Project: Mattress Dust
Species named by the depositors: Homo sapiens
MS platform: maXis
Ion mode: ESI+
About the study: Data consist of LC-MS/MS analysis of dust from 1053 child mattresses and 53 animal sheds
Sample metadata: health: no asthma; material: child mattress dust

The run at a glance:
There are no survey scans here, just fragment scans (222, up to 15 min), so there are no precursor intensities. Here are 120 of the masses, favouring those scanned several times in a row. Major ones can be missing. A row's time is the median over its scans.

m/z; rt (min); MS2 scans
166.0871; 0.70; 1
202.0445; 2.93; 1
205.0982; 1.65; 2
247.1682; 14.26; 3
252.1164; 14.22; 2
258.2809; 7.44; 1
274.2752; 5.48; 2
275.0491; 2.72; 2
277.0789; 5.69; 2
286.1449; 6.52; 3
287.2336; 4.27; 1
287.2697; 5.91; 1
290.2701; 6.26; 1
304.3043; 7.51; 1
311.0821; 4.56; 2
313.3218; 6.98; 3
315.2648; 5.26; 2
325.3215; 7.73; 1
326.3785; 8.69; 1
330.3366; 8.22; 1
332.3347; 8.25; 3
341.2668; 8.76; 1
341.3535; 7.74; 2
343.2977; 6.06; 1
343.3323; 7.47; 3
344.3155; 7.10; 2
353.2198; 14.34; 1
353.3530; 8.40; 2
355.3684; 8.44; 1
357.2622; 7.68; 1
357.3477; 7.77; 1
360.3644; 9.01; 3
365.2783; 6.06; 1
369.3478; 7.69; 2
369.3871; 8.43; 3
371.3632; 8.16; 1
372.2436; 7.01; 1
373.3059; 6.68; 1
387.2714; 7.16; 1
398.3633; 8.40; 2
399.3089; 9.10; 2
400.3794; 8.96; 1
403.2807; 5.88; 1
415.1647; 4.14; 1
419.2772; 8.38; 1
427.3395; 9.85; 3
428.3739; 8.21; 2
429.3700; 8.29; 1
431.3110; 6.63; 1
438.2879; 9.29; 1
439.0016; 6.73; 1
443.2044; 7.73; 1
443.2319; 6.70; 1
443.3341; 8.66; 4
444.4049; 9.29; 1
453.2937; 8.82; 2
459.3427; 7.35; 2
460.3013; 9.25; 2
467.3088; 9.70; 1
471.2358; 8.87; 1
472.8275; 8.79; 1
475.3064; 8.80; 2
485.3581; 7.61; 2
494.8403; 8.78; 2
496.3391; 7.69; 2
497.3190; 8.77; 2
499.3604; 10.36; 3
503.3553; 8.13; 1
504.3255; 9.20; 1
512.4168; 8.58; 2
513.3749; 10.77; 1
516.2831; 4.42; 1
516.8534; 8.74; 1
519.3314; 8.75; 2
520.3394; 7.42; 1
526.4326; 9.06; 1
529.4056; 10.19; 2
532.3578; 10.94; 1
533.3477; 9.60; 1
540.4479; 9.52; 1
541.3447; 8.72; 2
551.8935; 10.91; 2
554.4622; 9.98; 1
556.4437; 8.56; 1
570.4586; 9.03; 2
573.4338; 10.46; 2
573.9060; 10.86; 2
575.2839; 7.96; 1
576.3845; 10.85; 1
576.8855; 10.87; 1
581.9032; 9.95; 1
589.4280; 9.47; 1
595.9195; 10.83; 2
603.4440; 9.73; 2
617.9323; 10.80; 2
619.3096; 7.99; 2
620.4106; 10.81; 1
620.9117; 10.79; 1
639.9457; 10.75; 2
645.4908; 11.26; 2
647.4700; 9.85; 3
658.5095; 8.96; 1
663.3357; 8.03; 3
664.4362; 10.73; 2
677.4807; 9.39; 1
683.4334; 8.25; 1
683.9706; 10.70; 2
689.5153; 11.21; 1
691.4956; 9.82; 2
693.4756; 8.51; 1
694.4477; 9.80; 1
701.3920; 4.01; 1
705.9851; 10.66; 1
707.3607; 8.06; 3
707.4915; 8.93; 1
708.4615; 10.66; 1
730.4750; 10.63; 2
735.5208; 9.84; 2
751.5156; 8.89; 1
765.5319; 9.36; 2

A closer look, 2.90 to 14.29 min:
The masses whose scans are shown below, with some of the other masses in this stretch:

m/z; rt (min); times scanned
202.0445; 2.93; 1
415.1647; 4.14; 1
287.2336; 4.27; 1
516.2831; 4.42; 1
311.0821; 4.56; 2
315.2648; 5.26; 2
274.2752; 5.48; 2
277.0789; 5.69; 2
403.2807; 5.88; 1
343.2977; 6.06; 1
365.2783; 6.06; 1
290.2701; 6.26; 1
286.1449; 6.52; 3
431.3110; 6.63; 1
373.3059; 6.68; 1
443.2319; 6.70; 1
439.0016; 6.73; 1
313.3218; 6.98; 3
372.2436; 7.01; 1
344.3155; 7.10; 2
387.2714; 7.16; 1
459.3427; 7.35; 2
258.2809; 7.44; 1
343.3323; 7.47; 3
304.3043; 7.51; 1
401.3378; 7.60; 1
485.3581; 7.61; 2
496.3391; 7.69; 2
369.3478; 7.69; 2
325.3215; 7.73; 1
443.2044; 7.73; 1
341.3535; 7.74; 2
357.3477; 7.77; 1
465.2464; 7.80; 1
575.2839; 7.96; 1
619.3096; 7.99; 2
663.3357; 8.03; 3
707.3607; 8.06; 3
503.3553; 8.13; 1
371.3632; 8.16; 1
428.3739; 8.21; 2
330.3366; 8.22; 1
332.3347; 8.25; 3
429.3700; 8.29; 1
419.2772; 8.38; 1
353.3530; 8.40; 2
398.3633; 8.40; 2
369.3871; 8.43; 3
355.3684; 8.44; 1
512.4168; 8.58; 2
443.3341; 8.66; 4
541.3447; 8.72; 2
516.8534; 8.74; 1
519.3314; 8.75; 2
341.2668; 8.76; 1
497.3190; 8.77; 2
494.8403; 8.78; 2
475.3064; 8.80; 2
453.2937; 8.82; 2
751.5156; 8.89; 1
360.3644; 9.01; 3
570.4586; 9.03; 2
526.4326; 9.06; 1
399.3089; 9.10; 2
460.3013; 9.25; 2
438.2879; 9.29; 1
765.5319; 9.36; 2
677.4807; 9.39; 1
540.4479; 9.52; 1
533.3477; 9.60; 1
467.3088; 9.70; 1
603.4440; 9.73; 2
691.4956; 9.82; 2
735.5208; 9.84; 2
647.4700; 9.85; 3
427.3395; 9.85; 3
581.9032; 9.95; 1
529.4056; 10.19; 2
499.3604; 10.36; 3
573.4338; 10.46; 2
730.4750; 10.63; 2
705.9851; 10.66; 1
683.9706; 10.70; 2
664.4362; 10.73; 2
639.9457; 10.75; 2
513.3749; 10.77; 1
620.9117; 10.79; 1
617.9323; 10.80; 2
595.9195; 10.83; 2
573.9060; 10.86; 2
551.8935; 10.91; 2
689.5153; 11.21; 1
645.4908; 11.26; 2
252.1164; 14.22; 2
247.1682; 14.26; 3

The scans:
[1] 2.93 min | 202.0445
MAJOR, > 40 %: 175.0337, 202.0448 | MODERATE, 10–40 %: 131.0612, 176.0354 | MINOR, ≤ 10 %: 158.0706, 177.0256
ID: Neutral formula C10H7N3S ([M+H]+); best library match Thiabendazole, SMILES c1ccc2[nH]c(-c3cscn3)nc2c1.
Peak formulas, by exact mass:
  202.0448 C10H8N3S+ (precursor)
  175.0337 C9H7N2S+ (loss of HCN)
  158.0706 C9H8N3+ (loss of CS)
  131.0612 C8H7N2+ (loss of C2HNS)

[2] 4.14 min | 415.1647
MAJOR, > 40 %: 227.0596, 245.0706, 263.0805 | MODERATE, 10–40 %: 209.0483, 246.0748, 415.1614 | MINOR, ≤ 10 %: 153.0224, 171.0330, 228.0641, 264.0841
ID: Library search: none. Ranked ion formulas (unconfirmed): C17H27N4O6S+, score 0.10.

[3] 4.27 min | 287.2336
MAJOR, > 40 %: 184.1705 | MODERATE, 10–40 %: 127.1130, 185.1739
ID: Likely carboxymethyl-dimethyl-[3-(octanoylamino)propyl]azanium, CCCCCCCC(=O)NCCC[N+](C)(C)CC(=O)[O-] (C15H30N2O3, [M+H]+). (p = 0.82).
Peak formulas, by exact mass:
  184.1705 C11H22NO+
  127.1130 C8H15O+
Candidates for C15H30N2O3 [M+H]+, with the chance of each:
  0.82 carboxymethyl-dimethyl-[3-(octanoylamino)propyl]azanium, CCCCCCCC(=O)NCCC[N+](C)(C)CC(=O)[O-]
  0.18 other

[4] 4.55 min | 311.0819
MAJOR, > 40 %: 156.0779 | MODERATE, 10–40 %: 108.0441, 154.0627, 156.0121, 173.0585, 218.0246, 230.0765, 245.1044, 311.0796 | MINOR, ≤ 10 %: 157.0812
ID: Likely Sulfadimethoxine, COc1cc(NS(=O)(=O)c2ccc(N)cc2)nc(OC)n1 (C12H14N4O4S, [M+H]+). (p = 0.78).
Peak formulas, by exact mass:
  311.0796 C12H15N4O4S+ (precursor)
  245.1044 C12H13N4O2+ (loss of H2O2S)
  156.0121 C6H6NO2S+
  108.0441 C6H6NO+
Candidates for C12H14N4O4S [M+H]+, with the chance of each:
  0.78 Sulfadimethoxine, COc1cc(NS(=O)(=O)c2ccc(N)cc2)nc(OC)n1
  0.09 sulphamoprine, COc1cc(OC)nc(NS(=O)(=O)c2ccc(N)cc2)n1
  0.05 Sulfadoxine, COc1ncnc(NS(=O)(=O)c2ccc(N)cc2)c1OC
  0.08 other

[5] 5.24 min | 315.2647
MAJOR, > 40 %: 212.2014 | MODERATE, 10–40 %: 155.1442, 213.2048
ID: Tentatively 2-[3-(decanoylamino)propyl-dimethylazaniumyl]acetate, CCCCCCCCCC(=O)NCCC[N+](C)(C)CC(=O)[O-] (C17H34N2O3, [M+H]+). (p = 0.54).
Peak formulas, by exact mass:
  212.2014 C13H26NO+
  155.1442 C10H19O+
Candidates for C17H34N2O3 [M+H]+, with the chance of each:
  0.54 2-[3-(decanoylamino)propyl-dimethylazaniumyl]acetate, CCCCCCCCCC(=O)NCCC[N+](C)(C)CC(=O)[O-]
  0.46 other

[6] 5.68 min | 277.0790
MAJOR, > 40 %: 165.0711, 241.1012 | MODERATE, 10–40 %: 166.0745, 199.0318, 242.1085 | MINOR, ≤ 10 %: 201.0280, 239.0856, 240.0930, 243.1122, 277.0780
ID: Likely (2-Chlorophenyl)diphenylmethanol, OC(c1ccccc1)(c1ccccc1)c1ccccc1Cl (C19H15ClO, [M+H-H2O]+). (p = 0.76).
Peak formulas, by exact mass:
  277.0780 C19H14Cl+ (precursor)
  241.1012 C19H13+ (loss of HCl)
  199.0318 C13H8Cl+ (loss of C6H6)
  165.0711 C13H9+
Candidates for C19H15ClO [M+H-H2O]+, with the chance of each:
  0.76 (2-Chlorophenyl)diphenylmethanol, OC(c1ccccc1)(c1ccccc1)c1ccccc1Cl
  0.24 other

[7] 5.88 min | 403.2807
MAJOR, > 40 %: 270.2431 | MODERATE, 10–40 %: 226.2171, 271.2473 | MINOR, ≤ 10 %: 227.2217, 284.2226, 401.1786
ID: Ion formula probably C20H39N2O6+. (p = 0.52).
Peak formulas, by exact mass:
  284.2226 C16H30NO3+
  270.2431 C16H32NO2+
  226.2171 C14H28NO+
Candidates for C20H38N2O6 [M+H]+, with the chance of each:
  0.43 CCCCCCCCCCCC(=O)N(CCO)CCN(CC(=O)O)CC(=O)O
  0.57 other

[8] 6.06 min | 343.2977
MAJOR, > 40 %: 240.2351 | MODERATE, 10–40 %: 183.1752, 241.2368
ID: Ion formula C19H39N2O3+; adduct and structure open. Another ion of the same compound would help confirm this. Much of the strong signal is not assigned to this ion.

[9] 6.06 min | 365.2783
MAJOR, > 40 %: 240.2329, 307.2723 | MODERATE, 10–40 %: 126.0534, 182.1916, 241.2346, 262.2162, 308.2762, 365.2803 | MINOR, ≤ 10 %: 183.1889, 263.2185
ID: Lauramidopropyl betaine, CCCCCCCCCCCC(=O)NCCC[N+](C)(C)CC(=O)[O-] or a close isomer (C19H38N2O3, [M+Na]+). (p = 0.95).
Peak formulas, by exact mass:
  365.2803 C19H38N2NaO3+ (precursor)
  240.2329 C15H30NO+
  182.1916 C12H24N+

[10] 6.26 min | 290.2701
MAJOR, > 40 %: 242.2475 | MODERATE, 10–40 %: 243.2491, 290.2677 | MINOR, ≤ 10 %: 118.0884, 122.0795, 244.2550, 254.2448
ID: Ion C16H36NO3+, likely [M+H]+ of C16H35NO3; structure open. (p = 0.80). Class: Organonitrogen compounds.
Peak formulas, by exact mass:
  290.2677 C16H36NO3+ (precursor)
  254.2448 C16H32NO+ (loss of 2 H2O)
  242.2475 C15H32NO+ (loss of CH4O2)
  122.0795 C4H12NO3+
Candidates for C16H35NO3 [M+H]+, with the chance of each:
  0.46 N,N-bis(2-hydroxyethyl)dodecan-1-amine oxide, CCCCCCCCCCCC[N+]([O-])(CCO)CCO
  0.54 other

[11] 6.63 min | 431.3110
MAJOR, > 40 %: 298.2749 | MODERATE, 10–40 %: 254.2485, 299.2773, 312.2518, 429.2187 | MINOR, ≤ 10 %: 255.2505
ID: [M+H]+ of C22H42N2O6; a weak lead is CCCCCCCCCCCCCC(=O)N(CCO)CCN(CC(=O)O)CC(=O)O or something close to it. (p = 0.68).
Peak formulas, by exact mass:
  312.2518 C18H34NO3+
  298.2749 C18H36NO2+
  254.2485 C16H32NO+

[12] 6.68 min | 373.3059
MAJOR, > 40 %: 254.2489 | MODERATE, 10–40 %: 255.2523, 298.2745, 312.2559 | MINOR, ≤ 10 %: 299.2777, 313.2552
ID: [M+H]+ of C20H40N2O4; a weak lead is CCCCCCCCCCCCCC(=O)NCCN(CCO)CC(=O)O or something close to it. (p = 0.61).
Peak formulas, by exact mass:
  312.2559 C18H34NO3+ (loss of C2H7NO)
  298.2745 C18H36NO2+ (loss of C2H5NO2)
  254.2489 C16H32NO+

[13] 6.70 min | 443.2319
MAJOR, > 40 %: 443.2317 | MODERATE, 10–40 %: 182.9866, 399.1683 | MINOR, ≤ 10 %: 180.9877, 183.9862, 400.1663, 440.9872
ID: Ion formula C28H31N2O3+; adduct and structure open.

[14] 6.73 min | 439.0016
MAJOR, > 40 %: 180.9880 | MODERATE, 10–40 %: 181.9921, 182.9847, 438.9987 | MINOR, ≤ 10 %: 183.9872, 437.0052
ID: Reads as inorganic or metal-containing ion. (p = 0.80)

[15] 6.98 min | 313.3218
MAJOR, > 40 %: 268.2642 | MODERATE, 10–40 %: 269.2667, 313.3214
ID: [M+H]+ of C19H40N2O; probably N-[3-(dimethylamino)propyl]tetradecanamide, CCCCCCCCCCCCCC(=O)NCCCN(C)C or a near isomer. (p = 0.81).
Peak formulas, by exact mass:
  313.3214 C19H41N2O+ (precursor)
  268.2642 C17H34NO+ (loss of C2H7N)

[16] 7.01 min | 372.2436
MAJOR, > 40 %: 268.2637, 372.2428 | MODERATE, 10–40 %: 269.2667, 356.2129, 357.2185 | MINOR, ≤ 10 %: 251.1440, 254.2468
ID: Ion formula C25H30N3+; adduct and structure open. A better scan would help confirm this.

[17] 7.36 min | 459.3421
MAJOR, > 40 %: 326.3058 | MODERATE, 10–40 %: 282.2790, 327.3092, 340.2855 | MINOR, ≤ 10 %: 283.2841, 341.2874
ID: Ion C24H47N2O6+, likely [M+H]+ of C24H46N2O6; structure open. (p = 0.97). Class: Carboxylic acids and derivatives.
Peak formulas, by exact mass:
  340.2855 C20H38NO3+
  326.3058 C20H40NO2+
  282.2790 C18H36NO+
Candidates for C24H46N2O6 [M+H]+, with the chance of each:
  0.48 CCCCCCCCCCCCCCCC(=O)N(CCO)CCN(CC(=O)O)CC(=O)O
  0.52 other

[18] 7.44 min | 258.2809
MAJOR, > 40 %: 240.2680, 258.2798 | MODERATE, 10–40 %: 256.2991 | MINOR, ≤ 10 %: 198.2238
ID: Ion formula probably C16H36NO+. (p = 0.75).
Peak formulas, by exact mass:
  258.2798 C16H36NO+ (precursor)
  240.2680 C16H34N+ (loss of H2O)
  198.2238 C13H28N+ (loss of C3H8O)

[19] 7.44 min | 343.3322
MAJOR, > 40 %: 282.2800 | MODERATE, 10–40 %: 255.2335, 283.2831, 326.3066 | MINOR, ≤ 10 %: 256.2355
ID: Ion C20H43N2O2+, likely [M+H]+ of C20H42N2O2; structure open. (p = 0.99).
Peak formulas, by exact mass:
  326.3066 C20H40NO2+ (loss of NH3)
  282.2800 C18H36NO+ (loss of C2H7NO)
  255.2335 C16H31O2+ (loss of C4H12N2)

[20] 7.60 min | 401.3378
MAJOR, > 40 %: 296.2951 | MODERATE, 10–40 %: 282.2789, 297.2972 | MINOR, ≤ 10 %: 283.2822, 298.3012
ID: Ion C22H45N2O4+, likely [M+H]+ of C22H44N2O4; structure open. A better scan would help confirm this. (p = 0.78).
Peak formulas, by exact mass:
  296.2951 C19H38NO+
  282.2789 C18H36NO+
Candidates for C22H44N2O4 [M+H]+, with the chance of each:
  0.38 CCCCCCCCCCCCCCCC(=O)NCCN(CCO)CC(=O)O
  0.62 other

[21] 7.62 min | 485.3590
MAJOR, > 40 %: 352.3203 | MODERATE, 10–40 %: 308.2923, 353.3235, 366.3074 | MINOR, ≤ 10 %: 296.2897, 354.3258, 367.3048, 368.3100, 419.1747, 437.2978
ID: Ion formula probably C26H49N2O6+. (p = 0.53).
Peak formulas, by exact mass:
  437.2978 C24H41N2O5+
  352.3203 C22H42NO2+
  308.2923 C20H38NO+
Candidates for C26H48N2O6 [M+H]+, with the chance of each:
  0.25 CCCCCCCCC=CCCCCCCCC(=O)N(CCO)CCN(CC(=O)O)CC(=O)O
  0.75 other

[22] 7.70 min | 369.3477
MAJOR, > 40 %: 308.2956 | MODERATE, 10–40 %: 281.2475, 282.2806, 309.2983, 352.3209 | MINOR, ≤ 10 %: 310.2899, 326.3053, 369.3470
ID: Ion C22H45N2O2+, likely [M+H]+ of C22H44N2O2; structure open. (p = 0.96).
Peak formulas, by exact mass:
  369.3470 C22H45N2O2+ (precursor)
  352.3209 C22H42NO2+ (loss of NH3)
  326.3053 C20H40NO2+ (loss of C2H5N)
  308.2956 C20H38NO+ (loss of C2H7NO)
  282.2806 C18H36NO+ (loss of C4H9NO)
  281.2475 C18H33O2+ (loss of C4H12N2)
Candidates for C22H44N2O2 [M+H]+, with the chance of each:
  0.16 N-[2-(2-hydroxyethylamino)ethyl]octadec-9-enamide, CCCCCCCCC=CCCCCCCCC(=O)NCCNCCO
  0.08 N-(2-aminoethyl)-N-(2-hydroxyethyl)octadec-9-enamide, CCCCCCCCC=CCCCCCCCC(=O)N(CCN)CCO
  0.76 other

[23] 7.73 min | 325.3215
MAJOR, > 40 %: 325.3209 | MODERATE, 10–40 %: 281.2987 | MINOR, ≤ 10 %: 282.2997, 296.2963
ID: Ion formula C20H41N2O+; adduct and structure open.

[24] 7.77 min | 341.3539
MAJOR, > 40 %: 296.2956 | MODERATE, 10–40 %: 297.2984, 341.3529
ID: [M+H]+ of C21H44N2O; probably N-[3-(dimethylamino)propyl]hexadecanamide, CCCCCCCCCCCCCCCC(=O)NCCCN(C)C or a near isomer. (p = 0.74).
Peak formulas, by exact mass:
  341.3529 C21H45N2O+ (precursor)
  296.2956 C19H38NO+ (loss of C2H7N)

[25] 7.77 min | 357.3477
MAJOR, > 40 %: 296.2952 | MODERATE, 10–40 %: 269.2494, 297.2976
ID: Ion formula probably C21H45N2O2+. (p = 0.64).
Peak formulas, by exact mass:
  296.2952 C19H38NO+ (loss of C2H7NO)
  269.2494 C17H33O2+ (loss of C4H12N2)
Candidates for C21H44N2O2 [M+H]+, with the chance of each:
  0.23 3-(hexadecanoylamino)-N,N-dimethylpropan-1-amine oxide, CCCCCCCCCCCCCCCC(=O)NCCC[N+](C)(C)[O-]
  0.77 other

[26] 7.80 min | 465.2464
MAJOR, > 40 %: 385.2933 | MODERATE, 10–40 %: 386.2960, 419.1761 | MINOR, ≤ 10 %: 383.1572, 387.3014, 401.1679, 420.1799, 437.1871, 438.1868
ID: [M+Na]+ of C20H42O8S; a weak lead is CCCCCCCCCCCCOCCOCCOCCOCCOS(=O)(=O)O or something close to it. (p = 0.66).
Peak formulas, by exact mass:
  385.2933 C20H42NaO5+ (loss of SO3)

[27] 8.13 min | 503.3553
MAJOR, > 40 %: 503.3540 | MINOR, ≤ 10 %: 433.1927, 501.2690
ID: Ion formula probably C27H51O8+. Another ion of the same compound would help confirm this.

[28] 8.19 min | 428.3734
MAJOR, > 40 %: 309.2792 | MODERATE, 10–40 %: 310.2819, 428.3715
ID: [M]+ of C25H50NO4; a weak lead is CCCCCCCCC=CCCCCCCCC(=O)OCC[N+](C)(CCO)CCO or something close to it. (p = 0.59).
Peak formulas, by exact mass:
  428.3715 C25H50NO4+ (precursor)
  309.2792 C20H37O2+

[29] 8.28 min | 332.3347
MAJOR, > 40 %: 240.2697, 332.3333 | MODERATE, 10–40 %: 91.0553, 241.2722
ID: Ion C23H42N+, likely [M]+ of C23H42N; structure open. A better scan would help confirm this. (p = 0.77).
Peak formulas, by exact mass:
  332.3333 C23H42N+ (precursor)
  240.2697 C16H34N+ (loss of C7H8)
  91.0553 C7H7+
Candidates for C23H42N [M]+, with the chance of each:
  0.47 dodecyl-[(4-ethylphenyl)methyl]-dimethylazanium, CCCCCCCCCCCC[N+](C)(C)Cc1ccc(CC)cc1
  0.53 other

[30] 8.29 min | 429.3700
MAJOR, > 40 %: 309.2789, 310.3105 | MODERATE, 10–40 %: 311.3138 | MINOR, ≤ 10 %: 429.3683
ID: [M+H]+ of C24H48N2O4; probably CCCCCCCCCCCCCCCCCC(=O)NCCN(CCO)CC(=O)O or a near isomer. (p = 0.73). Class: Carboxylic acids and derivatives.
Peak formulas, by exact mass:
  429.3683 C24H49N2O4+ (precursor)
  310.3105 C20H40NO+
  309.2789 C20H37O2+

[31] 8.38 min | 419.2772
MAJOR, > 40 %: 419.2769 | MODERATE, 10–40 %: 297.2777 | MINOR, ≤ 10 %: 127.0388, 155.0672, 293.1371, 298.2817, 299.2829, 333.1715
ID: Ion formula probably C23H40NaO5+. Another ion of the same compound would help confirm this. (p = 0.67).
Peak formulas, by exact mass:
  419.2769 C23H40NaO5+ (precursor)
  297.2777 C19H37O2+
  293.1371 C14H22NaO5+
  155.0672 C6H12NaO3+
  127.0388 C6H7O3+

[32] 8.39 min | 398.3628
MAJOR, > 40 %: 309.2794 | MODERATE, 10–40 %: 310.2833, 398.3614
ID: [M]+ of C24H48NO3; a weak lead is CCCCCCCCC=CCCCCCCCC(=O)OCC[N+](C)(C)CCO or something close to it. (p = 0.58).
Peak formulas, by exact mass:
  398.3614 C24H48NO3+ (precursor)
  309.2794 C20H37O2+ (loss of C4H11NO)

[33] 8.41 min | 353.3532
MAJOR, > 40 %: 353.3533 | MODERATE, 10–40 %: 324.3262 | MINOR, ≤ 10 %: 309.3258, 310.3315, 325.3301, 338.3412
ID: Ion C22H45N2O+, likely [M+H]+ of C22H44N2O; structure open. (p = 0.78).
Peak formulas, by exact mass:
  353.3533 C22H45N2O+ (precursor)
  324.3262 C21H42NO+ (loss of CH3N)
  309.3258 C20H41N2+ (loss of C2H4O)
Candidates, with the chance of each:
  0.43 2-(2-heptadecyl-4,5-dihydroimidazol-1-yl)ethanol, CCCCCCCCCCCCCCCCCC1=NCCN1CCO as [M+H]+
  0.04 CCCCCCCCCCCCCCCC1=NCC[N+]1(CC)CCO as [M]+
  0.53 other

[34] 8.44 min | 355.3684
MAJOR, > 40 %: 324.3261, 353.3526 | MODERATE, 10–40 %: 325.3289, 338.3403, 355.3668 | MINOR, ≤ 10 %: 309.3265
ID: Ion C22H47N2O+, likely [M+H]+ of C22H46N2O; structure open.

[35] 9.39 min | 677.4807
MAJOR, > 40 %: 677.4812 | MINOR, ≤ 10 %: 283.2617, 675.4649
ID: Ion C34H70NaO11+, likely [M+Na]+ of C34H70O11; structure open. Another ion of the same compound would help confirm this. (p = 0.92).
Peak formulas, by exact mass:
  677.4812 C34H70NaO11+ (precursor)
  283.2617 C18H35O2+

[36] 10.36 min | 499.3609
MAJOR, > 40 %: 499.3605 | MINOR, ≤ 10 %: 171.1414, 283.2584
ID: Ion formula probably C26H52NaO7+. A better scan would help confirm this.

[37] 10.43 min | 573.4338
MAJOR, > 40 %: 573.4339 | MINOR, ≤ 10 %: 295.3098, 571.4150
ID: Ion formula probably C30H62NaO8+. A better scan would help confirm this.

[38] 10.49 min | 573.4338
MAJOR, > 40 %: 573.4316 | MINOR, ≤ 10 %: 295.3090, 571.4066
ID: Ion formula probably C30H62NaO8+. A better scan would help confirm this.

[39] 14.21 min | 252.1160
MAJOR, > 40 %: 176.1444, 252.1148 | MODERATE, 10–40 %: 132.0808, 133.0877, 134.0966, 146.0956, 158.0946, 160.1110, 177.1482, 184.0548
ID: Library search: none. Ranked ion formulas (unconfirmed): C12H18N3OS+, score 0.23. Neutral losses: C5H8 to 184.0548.

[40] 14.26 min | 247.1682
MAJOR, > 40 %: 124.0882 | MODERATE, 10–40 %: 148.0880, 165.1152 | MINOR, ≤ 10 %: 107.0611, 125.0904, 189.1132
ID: Ion formula probably C12H19N6+. (p = 0.74).
Peak formulas, by exact mass:
  189.1132 C10H13N4+ (loss of C2H6N2)
  165.1152 C8H13N4+ (loss of C4H6N2)
  148.0880 C8H10N3+ (loss of C4H9N3)
  124.0882 C6H10N3+
  107.0611 C6H7N2+

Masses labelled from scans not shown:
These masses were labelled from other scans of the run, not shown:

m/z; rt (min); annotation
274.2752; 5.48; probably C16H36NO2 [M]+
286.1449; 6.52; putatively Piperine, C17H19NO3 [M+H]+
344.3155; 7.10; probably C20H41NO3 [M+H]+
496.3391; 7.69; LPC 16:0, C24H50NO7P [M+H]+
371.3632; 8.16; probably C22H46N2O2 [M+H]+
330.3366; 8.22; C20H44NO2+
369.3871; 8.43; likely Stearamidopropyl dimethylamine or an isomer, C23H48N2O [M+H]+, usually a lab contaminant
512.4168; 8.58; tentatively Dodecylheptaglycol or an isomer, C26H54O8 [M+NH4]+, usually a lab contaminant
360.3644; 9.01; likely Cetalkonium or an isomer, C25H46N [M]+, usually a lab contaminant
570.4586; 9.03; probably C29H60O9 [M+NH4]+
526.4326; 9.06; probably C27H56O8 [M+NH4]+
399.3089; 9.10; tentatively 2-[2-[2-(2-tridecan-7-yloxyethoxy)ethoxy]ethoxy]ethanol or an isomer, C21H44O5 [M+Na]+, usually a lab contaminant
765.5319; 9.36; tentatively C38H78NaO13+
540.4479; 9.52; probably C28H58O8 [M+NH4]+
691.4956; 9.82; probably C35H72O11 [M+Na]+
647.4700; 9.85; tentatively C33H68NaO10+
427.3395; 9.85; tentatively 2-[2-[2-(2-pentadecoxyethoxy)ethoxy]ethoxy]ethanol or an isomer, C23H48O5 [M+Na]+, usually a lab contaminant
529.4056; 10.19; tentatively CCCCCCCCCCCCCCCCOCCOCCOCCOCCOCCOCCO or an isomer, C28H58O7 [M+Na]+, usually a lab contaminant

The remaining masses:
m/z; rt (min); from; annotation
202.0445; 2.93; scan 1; putatively Thiabendazole, C10H7N3S [M+H]+
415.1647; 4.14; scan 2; unlabelled
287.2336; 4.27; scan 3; likely carboxymethyl-dimethyl-[3-(octanoylamino)propyl]azanium, C15H30N2O3 [M+H]+, usually a lab contaminant
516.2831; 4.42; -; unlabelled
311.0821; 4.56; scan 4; likely Sulfadimethoxine, C12H14N4O4S [M+H]+, often an added standard
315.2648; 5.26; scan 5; tentatively 2-[3-(decanoylamino)propyl-dimethylazaniumyl]acetate, C17H34N2O3 [M+H]+, usually a lab contaminant
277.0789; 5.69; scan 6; likely (2-Chlorophenyl)diphenylmethanol, C19H15ClO [M+H-H2O]+
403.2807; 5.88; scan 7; tentatively C20H39N2O6+
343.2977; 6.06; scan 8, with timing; probably [M+H]+ of the molecule that gives 365.2783 (Lauramidopropyl betaine or an isomer), usually a lab contaminant
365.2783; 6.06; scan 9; Lauramidopropyl betaine or an isomer, C19H38N2O3 [M+Na]+, usually a lab contaminant
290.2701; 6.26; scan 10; probably C16H35NO3 [M+H]+
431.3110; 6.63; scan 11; tentatively CCCCCCCCCCCCCC(=O)N(CCO)CCN(CC(=O)O)CC(=O)O or an isomer, C22H42N2O6 [M+H]+, usually a lab contaminant
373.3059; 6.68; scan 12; tentatively CCCCCCCCCCCCCC(=O)NCCN(CCO)CC(=O)O or an isomer, C20H40N2O4 [M+H]+, usually a lab contaminant
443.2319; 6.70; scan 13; probably C28H31N2O3+
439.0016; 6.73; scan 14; probably an inorganic or metal-containing ion
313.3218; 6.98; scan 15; likely N-[3-(dimethylamino)propyl]tetradecanamide or an isomer, C19H40N2O [M+H]+, usually a lab contaminant
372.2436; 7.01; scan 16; probably C25H30N3+
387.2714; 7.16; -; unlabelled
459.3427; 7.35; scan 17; probably C24H46N2O6 [M+H]+
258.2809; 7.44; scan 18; tentatively C16H36NO+
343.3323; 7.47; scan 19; probably C20H42N2O2 [M+H]+
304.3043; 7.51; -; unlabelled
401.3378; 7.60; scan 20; probably C22H44N2O4 [M+H]+
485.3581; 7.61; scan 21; tentatively C26H49N2O6+
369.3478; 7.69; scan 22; probably C22H44N2O2 [M+H]+
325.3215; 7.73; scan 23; probably C20H41N2O+
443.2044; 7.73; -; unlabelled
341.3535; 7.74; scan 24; likely N-[3-(dimethylamino)propyl]hexadecanamide or an isomer, C21H44N2O [M+H]+, usually a lab contaminant
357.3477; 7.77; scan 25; tentatively C21H45N2O2+
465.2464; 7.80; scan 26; tentatively CCCCCCCCCCCCOCCOCCOCCOCCOS(=O)(=O)O or an isomer, C20H42O8S [M+Na]+, usually a lab contaminant
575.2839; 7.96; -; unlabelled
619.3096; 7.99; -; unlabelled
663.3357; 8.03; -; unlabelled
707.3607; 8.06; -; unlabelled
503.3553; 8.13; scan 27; tentatively C27H51O8+
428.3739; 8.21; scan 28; tentatively CCCCCCCCC=CCCCCCCCC(=O)OCC[N+](C)(CCO)CCO or an isomer, C25H50NO4 [M]+, usually a lab contaminant
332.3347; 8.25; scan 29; probably C23H42N [M]+
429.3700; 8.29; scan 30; likely CCCCCCCCCCCCCCCCCC(=O)NCCN(CCO)CC(=O)O or an isomer, C24H48N2O4 [M+H]+, usually a lab contaminant
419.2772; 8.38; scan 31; tentatively C23H40NaO5+
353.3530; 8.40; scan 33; probably C22H44N2O [M+H]+
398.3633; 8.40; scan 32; tentatively CCCCCCCCC=CCCCCCCCC(=O)OCC[N+](C)(C)CCO or an isomer, C24H48NO3 [M]+, usually a lab contaminant
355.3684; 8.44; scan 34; probably C22H46N2O [M+H]+
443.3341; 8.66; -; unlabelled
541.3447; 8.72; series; likely an ethoxylated polymer, in a series with steps of C2H4O
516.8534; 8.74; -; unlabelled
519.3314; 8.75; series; likely an ethoxylated polymer, in a series with steps of C2H4O
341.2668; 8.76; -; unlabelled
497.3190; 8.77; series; likely an ethoxylated polymer, in a series with steps of C2H4O
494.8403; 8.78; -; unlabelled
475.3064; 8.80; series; likely an ethoxylated polymer, in a series with steps of C2H4O
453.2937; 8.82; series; likely an ethoxylated polymer, in a series with steps of C2H4O
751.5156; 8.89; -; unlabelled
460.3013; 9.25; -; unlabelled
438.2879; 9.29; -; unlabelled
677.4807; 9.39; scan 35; probably C34H70O11 [M+Na]+
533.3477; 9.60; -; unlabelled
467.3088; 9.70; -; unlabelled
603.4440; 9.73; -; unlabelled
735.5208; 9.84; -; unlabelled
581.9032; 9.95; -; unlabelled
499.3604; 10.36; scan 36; tentatively C26H52NaO7+
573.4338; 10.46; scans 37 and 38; tentatively C30H62NaO8+
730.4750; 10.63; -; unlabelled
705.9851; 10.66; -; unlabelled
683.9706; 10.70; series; likely an ethoxylated polymer, in a series with steps of C2H4O
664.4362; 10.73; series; likely an ethoxylated polymer, in a series with steps of C2H4O
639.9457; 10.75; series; likely an ethoxylated polymer, in a series with steps of C2H4O
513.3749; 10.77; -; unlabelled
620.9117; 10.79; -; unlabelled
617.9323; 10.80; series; likely an ethoxylated polymer, in a series with steps of C2H4O
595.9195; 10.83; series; likely an ethoxylated polymer, in a series with steps of C2H4O
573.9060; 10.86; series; likely an ethoxylated polymer, in a series with steps of C2H4O
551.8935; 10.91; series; likely an ethoxylated polymer, in a series with steps of C2H4O
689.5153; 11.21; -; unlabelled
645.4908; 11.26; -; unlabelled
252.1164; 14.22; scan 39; unlabelled
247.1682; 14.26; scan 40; tentatively C12H19N6+

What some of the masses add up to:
- At 6.06 min, 2 masses probably come from one molecule, Lauramidopropyl betaine or an isomer (C19H38N2O3), usually a lab contaminant: 365.2783 [M+Na]+ and 343.2977 [M+H]+.